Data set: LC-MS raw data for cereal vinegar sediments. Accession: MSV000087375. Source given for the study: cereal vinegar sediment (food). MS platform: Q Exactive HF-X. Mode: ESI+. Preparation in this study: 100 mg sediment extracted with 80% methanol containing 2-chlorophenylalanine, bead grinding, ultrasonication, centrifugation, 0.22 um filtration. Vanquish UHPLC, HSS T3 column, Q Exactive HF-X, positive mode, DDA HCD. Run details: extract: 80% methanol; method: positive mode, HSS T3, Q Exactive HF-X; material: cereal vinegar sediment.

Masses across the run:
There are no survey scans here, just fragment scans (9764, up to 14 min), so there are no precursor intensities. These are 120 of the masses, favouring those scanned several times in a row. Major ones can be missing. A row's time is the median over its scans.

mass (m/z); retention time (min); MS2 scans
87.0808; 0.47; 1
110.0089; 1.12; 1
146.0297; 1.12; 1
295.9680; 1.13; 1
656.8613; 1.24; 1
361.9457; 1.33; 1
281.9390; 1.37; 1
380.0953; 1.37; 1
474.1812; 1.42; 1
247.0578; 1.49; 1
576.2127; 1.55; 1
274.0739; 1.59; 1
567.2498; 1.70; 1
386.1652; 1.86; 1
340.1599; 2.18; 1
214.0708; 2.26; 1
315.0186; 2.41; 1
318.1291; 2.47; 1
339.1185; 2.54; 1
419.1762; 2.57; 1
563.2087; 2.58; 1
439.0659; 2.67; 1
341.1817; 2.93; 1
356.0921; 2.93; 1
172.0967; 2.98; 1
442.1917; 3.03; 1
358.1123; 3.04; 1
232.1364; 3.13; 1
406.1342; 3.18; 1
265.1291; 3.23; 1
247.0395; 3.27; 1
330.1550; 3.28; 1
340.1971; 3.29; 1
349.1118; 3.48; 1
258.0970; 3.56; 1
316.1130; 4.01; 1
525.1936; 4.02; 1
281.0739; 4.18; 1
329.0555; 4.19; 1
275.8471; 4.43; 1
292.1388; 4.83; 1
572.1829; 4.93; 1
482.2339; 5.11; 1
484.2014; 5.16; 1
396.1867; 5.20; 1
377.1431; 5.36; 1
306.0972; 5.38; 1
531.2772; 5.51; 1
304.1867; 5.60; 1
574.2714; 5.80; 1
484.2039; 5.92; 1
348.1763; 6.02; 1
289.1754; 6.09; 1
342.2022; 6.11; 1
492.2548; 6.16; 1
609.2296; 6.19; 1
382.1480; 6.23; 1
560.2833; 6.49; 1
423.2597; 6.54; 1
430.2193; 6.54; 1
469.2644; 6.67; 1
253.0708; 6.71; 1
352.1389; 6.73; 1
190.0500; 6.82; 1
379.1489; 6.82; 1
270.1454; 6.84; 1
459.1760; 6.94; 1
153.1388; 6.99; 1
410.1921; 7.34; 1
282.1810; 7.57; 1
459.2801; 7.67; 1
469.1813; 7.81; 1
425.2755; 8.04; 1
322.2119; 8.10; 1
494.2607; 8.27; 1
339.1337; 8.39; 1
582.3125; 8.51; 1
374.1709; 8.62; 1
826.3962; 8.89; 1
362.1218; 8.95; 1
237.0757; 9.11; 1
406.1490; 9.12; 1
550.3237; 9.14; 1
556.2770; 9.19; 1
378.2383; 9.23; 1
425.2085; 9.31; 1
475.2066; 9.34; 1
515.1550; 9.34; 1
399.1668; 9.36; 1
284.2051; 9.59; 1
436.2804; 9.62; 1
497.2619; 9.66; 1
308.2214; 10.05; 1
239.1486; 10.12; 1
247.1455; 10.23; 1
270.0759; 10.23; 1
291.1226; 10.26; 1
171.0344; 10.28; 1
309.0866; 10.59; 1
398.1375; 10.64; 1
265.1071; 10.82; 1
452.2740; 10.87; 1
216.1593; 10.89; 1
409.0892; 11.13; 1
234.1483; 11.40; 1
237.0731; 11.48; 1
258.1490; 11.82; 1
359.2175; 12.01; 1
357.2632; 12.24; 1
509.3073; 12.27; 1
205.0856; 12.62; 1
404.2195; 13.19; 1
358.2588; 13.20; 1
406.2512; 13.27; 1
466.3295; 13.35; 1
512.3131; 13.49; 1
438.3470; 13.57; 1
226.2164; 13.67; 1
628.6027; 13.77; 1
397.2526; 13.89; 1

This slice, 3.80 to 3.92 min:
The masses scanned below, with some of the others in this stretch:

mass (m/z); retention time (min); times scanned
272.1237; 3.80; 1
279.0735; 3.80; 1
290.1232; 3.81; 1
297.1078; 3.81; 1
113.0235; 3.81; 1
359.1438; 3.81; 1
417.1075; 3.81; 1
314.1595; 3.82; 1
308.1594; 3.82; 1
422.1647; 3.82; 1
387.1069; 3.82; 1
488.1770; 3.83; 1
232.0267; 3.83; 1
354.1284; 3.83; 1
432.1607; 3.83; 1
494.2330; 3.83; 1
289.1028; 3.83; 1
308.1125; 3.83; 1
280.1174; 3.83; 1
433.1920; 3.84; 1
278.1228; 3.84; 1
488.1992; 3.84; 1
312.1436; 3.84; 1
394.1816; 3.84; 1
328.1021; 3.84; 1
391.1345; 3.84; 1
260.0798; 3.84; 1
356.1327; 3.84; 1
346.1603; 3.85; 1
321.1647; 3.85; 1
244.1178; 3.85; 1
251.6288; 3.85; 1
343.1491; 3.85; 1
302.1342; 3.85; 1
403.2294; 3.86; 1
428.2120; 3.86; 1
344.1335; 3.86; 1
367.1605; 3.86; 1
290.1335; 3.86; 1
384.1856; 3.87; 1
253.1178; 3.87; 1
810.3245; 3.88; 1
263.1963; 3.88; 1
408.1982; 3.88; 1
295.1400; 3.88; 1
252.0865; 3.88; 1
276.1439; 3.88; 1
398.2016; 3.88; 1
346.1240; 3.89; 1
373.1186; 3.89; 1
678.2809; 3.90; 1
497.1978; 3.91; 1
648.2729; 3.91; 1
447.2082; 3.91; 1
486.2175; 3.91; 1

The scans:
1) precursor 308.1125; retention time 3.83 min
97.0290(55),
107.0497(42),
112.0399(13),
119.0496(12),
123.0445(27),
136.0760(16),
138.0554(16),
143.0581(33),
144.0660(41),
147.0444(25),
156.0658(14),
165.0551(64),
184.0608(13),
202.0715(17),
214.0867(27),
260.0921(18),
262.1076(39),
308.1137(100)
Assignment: The ion is C15H18NO6+. Likely class: Carboxylic acids and derivatives.

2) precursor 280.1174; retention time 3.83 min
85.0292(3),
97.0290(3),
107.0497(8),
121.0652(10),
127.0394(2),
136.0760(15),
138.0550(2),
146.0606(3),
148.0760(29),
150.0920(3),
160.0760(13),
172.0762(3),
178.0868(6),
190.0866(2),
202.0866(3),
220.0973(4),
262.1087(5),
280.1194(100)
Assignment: The ion is C14H18NO5+.

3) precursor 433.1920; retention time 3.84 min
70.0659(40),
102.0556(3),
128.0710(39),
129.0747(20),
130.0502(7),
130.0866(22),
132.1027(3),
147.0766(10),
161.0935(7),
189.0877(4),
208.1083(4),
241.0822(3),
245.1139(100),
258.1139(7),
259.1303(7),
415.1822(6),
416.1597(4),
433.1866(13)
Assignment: Low-mass fragments fit 147.0766 C5H11N2O3+, 130.0866 C6H12NO2+, 130.0502 C5H8NO3+, 128.0710 C6H10NO2+, 70.0659 C4H8N+. Commonly read as 70.0659 (proline immonium), though other structures fit. Formula candidates: C17H29N4O9+ 0.13.

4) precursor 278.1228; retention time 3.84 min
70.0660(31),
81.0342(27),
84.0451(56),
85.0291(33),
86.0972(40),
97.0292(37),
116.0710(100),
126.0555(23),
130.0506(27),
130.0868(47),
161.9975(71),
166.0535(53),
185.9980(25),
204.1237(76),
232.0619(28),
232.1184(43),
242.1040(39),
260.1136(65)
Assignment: Likely formula C11H19NO7 ([M+H]+, ion C11H20NO7+).

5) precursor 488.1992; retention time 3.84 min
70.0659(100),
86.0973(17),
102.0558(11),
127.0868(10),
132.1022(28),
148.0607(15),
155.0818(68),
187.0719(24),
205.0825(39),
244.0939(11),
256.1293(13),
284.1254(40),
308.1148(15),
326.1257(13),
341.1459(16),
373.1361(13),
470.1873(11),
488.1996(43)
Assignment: Tentative composition C19H30N5O10+.

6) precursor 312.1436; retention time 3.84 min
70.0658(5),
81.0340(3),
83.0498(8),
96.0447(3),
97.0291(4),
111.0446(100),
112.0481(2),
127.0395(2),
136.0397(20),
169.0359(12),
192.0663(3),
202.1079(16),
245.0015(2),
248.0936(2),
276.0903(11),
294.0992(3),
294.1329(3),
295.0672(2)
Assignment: Likely formula C15H21NO6 ([M+H]+, ion C15H22NO6+).

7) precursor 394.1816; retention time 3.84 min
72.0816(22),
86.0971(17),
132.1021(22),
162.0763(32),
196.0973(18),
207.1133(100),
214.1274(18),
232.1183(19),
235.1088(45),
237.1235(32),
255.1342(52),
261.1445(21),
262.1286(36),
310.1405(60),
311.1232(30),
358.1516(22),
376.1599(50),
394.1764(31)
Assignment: Low-mass fragments fit 132.1021 C6H14NO2+, 86.0971 C5H12N+, 72.0816 C4H10N+. Commonly read as 86.0971 (leucine or isoleucine immonium), though other structures fit.

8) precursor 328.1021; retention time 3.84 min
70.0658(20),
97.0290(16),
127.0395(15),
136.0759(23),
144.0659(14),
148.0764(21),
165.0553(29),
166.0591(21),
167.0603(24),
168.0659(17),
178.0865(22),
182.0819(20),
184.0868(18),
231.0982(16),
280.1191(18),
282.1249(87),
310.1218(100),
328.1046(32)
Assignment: Low-mass fragments fit 168.0659 C8H10NO3+, 136.0759 C8H10NO+, 127.0395 C6H7O3+, 97.0290 C5H5O2+, 70.0658 C4H8N+. Commonly read as 136.0759 (tyrosine immonium), 70.0658 (proline immonium), though other structures fit.

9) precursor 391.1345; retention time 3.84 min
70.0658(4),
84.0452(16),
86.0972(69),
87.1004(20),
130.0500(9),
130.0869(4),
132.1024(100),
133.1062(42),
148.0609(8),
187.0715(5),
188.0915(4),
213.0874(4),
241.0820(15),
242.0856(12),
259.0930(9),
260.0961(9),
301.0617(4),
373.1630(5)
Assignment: Low-mass fragments fit 132.1024 C6H14NO2+, 130.0500 C5H8NO3+, 86.0972 C5H12N+, 84.0452 C4H6NO+. Commonly read as 86.0972 (leucine or isoleucine immonium), 84.0452 (glutamate or glutamine fragment), though other structures fit.

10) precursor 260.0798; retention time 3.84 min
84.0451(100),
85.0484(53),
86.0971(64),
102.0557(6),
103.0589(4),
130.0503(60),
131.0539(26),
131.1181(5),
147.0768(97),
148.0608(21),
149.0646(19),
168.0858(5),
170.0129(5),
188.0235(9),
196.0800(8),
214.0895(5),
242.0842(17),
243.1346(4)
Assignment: Low-mass fragments fit 147.0768 C5H11N2O3+, 130.0503 C5H8NO3+, 102.0557 C4H8NO2+, 86.0971 C5H12N+, 84.0451 C4H6NO+. Commonly read as 86.0971 (leucine or isoleucine immonium), 84.0451 (glutamate or glutamine fragment), though other structures fit.

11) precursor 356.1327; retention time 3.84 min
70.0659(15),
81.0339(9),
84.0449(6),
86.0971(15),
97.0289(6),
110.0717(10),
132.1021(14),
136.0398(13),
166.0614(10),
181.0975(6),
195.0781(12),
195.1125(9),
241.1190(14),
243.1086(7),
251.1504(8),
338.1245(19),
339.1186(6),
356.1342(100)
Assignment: Neutral losses: H2O to 338.1245. Low-mass fragments fit 166.0614 C7H8N3O2+, 132.1021 C6H14NO2+, 110.0717 C5H8N3+, 86.0971 C5H12N+, 70.0659 C4H8N+. Commonly read as 110.0717 (histidine immonium), 86.0971 (leucine or isoleucine immonium), 70.0659 (proline immonium), though other structures fit. Formula candidates: C15H19N5NaO4+ 0.13.

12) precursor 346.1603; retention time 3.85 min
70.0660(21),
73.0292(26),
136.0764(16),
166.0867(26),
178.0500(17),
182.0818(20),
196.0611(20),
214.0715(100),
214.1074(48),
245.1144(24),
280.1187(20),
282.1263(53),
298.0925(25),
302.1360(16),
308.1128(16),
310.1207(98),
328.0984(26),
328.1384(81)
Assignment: Low-mass fragments fit 136.0764 C8H10NO+, 73.0292 C3H5O2+, 70.0660 C4H8N+. Commonly read as 136.0764 (tyrosine immonium), 70.0660 (proline immonium), though other structures fit.

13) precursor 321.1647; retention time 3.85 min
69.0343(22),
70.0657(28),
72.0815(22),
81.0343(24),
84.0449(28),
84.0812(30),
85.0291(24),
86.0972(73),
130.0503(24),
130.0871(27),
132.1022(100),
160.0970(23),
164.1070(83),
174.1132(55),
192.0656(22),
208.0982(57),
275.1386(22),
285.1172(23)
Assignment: Low-mass fragments fit 174.1132 C8H16NO3+, 132.1022 C6H14NO2+, 86.0972 C5H12N+, 84.0812 C5H10N+, 84.0449 C4H6NO+. Commonly read as 86.0972 (leucine or isoleucine immonium), 84.0812 (lysine or pipecolate immonium), 84.0449 (glutamate or glutamine fragment), though other structures fit.

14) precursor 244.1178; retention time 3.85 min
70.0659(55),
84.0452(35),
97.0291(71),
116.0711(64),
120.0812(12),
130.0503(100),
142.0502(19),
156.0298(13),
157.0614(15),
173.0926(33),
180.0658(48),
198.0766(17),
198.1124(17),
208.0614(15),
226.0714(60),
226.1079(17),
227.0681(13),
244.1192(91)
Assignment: Likely formula C11H17NO5 ([M+H]+, ion C11H18NO5+). Likely class: Carboxylic acids and derivatives.

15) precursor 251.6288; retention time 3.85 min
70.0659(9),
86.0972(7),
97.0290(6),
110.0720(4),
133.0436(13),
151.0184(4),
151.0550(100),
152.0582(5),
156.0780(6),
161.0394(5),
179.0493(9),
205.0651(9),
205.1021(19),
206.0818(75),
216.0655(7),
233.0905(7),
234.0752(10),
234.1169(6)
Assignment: No annotation.

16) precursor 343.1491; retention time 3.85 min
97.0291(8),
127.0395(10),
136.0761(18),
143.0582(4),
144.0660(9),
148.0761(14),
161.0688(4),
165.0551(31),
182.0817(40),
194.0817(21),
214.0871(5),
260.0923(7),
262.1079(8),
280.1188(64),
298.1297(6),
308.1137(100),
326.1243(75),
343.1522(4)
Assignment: The ion is C15H23N2O7+. Likely class: Carboxylic acids and derivatives.

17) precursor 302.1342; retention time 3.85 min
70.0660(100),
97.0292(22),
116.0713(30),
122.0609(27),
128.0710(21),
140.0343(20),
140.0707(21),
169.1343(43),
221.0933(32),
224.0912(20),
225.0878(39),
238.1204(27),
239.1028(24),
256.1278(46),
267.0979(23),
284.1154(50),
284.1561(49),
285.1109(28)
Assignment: Neutral losses: H2O + NH3 to 267.0979, CH2O2 + H2O to 238.1204. Low-mass fragments fit 169.1343 C9H17N2O+, 122.0609 C7H8NO+, 116.0713 C5H10NO2+, 97.0292 C5H5O2+, 70.0660 C4H8N+. Commonly read as 70.0660 (proline immonium), though other structures fit.

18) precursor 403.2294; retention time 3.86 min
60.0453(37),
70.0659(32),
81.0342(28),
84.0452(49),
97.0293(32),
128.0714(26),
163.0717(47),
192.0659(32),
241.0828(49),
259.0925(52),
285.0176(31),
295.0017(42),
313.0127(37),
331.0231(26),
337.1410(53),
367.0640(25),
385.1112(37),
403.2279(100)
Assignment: Low-mass fragments fit 128.0714 C6H10NO2+, 97.0293 C5H5O2+, 84.0452 C4H6NO+, 81.0342 C5H5O+, 70.0659 C4H8N+. Commonly read as 84.0452 (glutamate or glutamine fragment), 70.0659 (proline immonium), though other structures fit.

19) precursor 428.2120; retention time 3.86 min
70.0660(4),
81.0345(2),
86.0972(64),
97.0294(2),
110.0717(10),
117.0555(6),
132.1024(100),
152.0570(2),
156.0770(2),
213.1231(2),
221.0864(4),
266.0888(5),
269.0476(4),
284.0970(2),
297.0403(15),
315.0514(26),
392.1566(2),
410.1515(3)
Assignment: Low-mass fragments fit 132.1024 C6H14NO2+, 117.0555 C5H9O3+, 110.0717 C5H8N3+, 86.0972 C5H12N+. Commonly read as 86.0972 (leucine or isoleucine immonium), though other structures fit.

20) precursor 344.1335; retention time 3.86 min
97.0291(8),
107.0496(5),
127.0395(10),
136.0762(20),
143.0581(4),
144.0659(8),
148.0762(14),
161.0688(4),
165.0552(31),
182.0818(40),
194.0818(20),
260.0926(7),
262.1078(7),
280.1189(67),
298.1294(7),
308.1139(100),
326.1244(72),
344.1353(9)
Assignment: The ion is C15H22NO8+. Likely class: Carboxylic acids and derivatives.

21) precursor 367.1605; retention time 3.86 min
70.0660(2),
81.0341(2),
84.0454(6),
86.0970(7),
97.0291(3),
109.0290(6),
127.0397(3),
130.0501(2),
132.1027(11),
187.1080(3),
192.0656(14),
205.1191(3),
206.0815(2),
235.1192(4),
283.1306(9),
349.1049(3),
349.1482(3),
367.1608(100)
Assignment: Neutral losses: C5H8O4 to 235.1192. Low-mass fragments fit 132.1027 C6H14NO2+, 127.0397 C6H7O3+, 109.0290 C6H5O2+, 97.0291 C5H5O2+, 86.0970 C5H12N+. Commonly read as 86.0970 (leucine or isoleucine immonium), though other structures fit. Formula candidates: C16H23N4O6+ 0.33.

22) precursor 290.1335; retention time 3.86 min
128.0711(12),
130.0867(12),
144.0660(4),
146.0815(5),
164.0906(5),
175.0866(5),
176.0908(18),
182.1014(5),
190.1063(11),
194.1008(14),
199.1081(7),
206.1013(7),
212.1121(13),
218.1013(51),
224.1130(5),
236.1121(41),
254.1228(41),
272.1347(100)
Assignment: Low-mass fragments fit 146.0815 C6H12NO3+, 130.0867 C6H12NO2+, 128.0711 C6H10NO2+.

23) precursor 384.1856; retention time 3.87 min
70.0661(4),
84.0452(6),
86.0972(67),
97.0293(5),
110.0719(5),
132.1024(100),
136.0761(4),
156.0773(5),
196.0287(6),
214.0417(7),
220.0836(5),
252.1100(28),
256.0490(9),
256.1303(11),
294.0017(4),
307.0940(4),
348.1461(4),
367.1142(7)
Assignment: Tentative composition C15H30NO10+. This ion alone may not settle the call.

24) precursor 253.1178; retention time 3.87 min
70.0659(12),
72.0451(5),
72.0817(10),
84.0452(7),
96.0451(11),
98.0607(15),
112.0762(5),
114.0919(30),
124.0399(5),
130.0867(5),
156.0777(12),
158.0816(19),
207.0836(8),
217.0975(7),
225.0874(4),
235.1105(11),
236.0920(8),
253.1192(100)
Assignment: The ion is C12H17N2O4+.

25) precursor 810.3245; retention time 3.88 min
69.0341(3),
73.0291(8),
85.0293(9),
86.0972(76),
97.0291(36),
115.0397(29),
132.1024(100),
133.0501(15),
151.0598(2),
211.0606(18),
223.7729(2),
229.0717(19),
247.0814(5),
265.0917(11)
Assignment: Low-mass fragments fit 133.0501 C5H9O4+, 132.1024 C6H14NO2+, 115.0397 C5H7O3+, 97.0291 C5H5O2+, 86.0972 C5H12N+. Commonly read as 86.0972 (leucine or isoleucine immonium), though other structures fit.

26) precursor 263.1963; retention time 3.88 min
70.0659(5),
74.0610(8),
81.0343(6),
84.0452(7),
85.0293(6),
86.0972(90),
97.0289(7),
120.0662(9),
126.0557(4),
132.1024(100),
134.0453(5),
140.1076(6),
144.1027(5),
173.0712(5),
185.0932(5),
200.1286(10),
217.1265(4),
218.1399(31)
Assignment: Neutral losses: C2H7N to 218.1399. Tentative composition C12H27N2O4+. Likely class: Carboxylic acids and derivatives.

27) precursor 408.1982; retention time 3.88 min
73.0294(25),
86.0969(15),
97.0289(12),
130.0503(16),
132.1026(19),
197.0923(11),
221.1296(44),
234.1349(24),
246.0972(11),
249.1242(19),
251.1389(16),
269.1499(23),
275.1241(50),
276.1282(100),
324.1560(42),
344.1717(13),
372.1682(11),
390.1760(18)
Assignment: Low-mass fragments fit 132.1026 C6H14NO2+, 130.0503 C5H8NO3+, 97.0289 C5H5O2+, 86.0969 C5H12N+.

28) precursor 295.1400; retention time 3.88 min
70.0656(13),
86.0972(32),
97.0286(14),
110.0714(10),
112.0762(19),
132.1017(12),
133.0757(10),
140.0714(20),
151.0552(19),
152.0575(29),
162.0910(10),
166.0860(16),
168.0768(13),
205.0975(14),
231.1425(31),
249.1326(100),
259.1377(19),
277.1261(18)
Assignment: Low-mass fragments fit 140.0714 C7H10NO2+, 112.0762 C6H10NO+, 97.0286 C5H5O2+, 86.0972 C5H12N+, 70.0656 C4H8N+. Commonly read as 86.0972 (leucine or isoleucine immonium), though other structures fit.

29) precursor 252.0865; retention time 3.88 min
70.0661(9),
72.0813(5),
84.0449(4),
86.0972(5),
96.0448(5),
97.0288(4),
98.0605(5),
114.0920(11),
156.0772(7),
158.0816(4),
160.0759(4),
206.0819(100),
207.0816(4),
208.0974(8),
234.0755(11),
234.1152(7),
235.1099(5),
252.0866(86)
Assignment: The ion is C12H14NO5+.

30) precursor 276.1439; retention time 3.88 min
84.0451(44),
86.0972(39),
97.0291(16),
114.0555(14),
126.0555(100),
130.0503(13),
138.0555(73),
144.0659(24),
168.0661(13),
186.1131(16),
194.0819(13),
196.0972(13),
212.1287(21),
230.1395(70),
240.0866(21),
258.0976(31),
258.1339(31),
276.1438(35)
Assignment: The ion is C12H22NO6+. Likely class: Carboxylic acids and derivatives.

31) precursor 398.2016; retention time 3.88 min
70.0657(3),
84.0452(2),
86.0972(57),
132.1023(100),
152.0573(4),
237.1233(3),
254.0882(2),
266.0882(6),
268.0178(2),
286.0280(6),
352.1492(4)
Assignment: Low-mass fragments fit 132.1023 C6H14NO2+, 86.0972 C5H12N+. Commonly read as 86.0972 (leucine or isoleucine immonium), though other structures fit.

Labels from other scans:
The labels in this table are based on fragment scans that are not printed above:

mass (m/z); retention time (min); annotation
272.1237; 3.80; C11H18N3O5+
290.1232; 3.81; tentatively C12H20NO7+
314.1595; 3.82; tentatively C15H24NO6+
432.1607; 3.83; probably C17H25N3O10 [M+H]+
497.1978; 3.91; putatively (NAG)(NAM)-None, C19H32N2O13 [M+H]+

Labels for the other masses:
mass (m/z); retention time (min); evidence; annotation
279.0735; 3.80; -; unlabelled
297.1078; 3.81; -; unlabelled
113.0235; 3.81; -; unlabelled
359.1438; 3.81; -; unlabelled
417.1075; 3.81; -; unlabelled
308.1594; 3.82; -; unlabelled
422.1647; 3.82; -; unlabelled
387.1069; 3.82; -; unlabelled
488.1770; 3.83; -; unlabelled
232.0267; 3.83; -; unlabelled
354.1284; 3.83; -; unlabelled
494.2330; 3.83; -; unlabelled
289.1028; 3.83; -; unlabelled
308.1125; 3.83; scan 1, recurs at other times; C15H18NO6+ (perhaps background, or a peak's tail)
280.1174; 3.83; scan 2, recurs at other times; C14H18NO5+ (perhaps background, or a peak's tail)
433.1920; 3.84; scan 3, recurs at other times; unlabelled (perhaps background, or a peak's tail)
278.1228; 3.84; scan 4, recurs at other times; probably C11H19NO7 [M+H]+ (perhaps background, or a peak's tail)
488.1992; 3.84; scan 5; tentatively C19H30N5O10+
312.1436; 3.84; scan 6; probably C15H21NO6 [M+H]+
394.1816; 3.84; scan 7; unlabelled
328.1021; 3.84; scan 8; unlabelled
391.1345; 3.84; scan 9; unlabelled
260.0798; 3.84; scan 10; unlabelled
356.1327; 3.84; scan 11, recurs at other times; unlabelled (perhaps background, or a peak's tail)
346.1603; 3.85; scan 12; unlabelled
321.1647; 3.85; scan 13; unlabelled
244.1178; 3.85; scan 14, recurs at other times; probably C11H17NO5 [M+H]+ (perhaps background, or a peak's tail)
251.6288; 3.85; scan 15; unlabelled
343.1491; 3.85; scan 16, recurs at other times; C15H23N2O7+ (perhaps background, or a peak's tail)
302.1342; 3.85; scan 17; unlabelled
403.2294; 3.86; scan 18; unlabelled
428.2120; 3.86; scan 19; unlabelled
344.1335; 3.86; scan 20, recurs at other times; C15H22NO8+ (perhaps background, or a peak's tail)
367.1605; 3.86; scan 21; unlabelled
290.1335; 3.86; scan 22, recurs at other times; unlabelled (perhaps background, or a peak's tail)
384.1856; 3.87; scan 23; tentatively C15H30NO10+
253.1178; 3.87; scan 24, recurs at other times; C12H17N2O4+ (perhaps background, or a peak's tail)
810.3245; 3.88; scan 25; unlabelled
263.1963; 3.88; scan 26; tentatively C12H27N2O4+
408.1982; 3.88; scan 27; unlabelled
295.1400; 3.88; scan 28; unlabelled
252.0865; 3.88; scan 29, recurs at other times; C12H14NO5+ (perhaps background, or a peak's tail)
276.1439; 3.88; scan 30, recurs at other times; C12H22NO6+ (perhaps background, or a peak's tail)
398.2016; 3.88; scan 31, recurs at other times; unlabelled (perhaps background, or a peak's tail)
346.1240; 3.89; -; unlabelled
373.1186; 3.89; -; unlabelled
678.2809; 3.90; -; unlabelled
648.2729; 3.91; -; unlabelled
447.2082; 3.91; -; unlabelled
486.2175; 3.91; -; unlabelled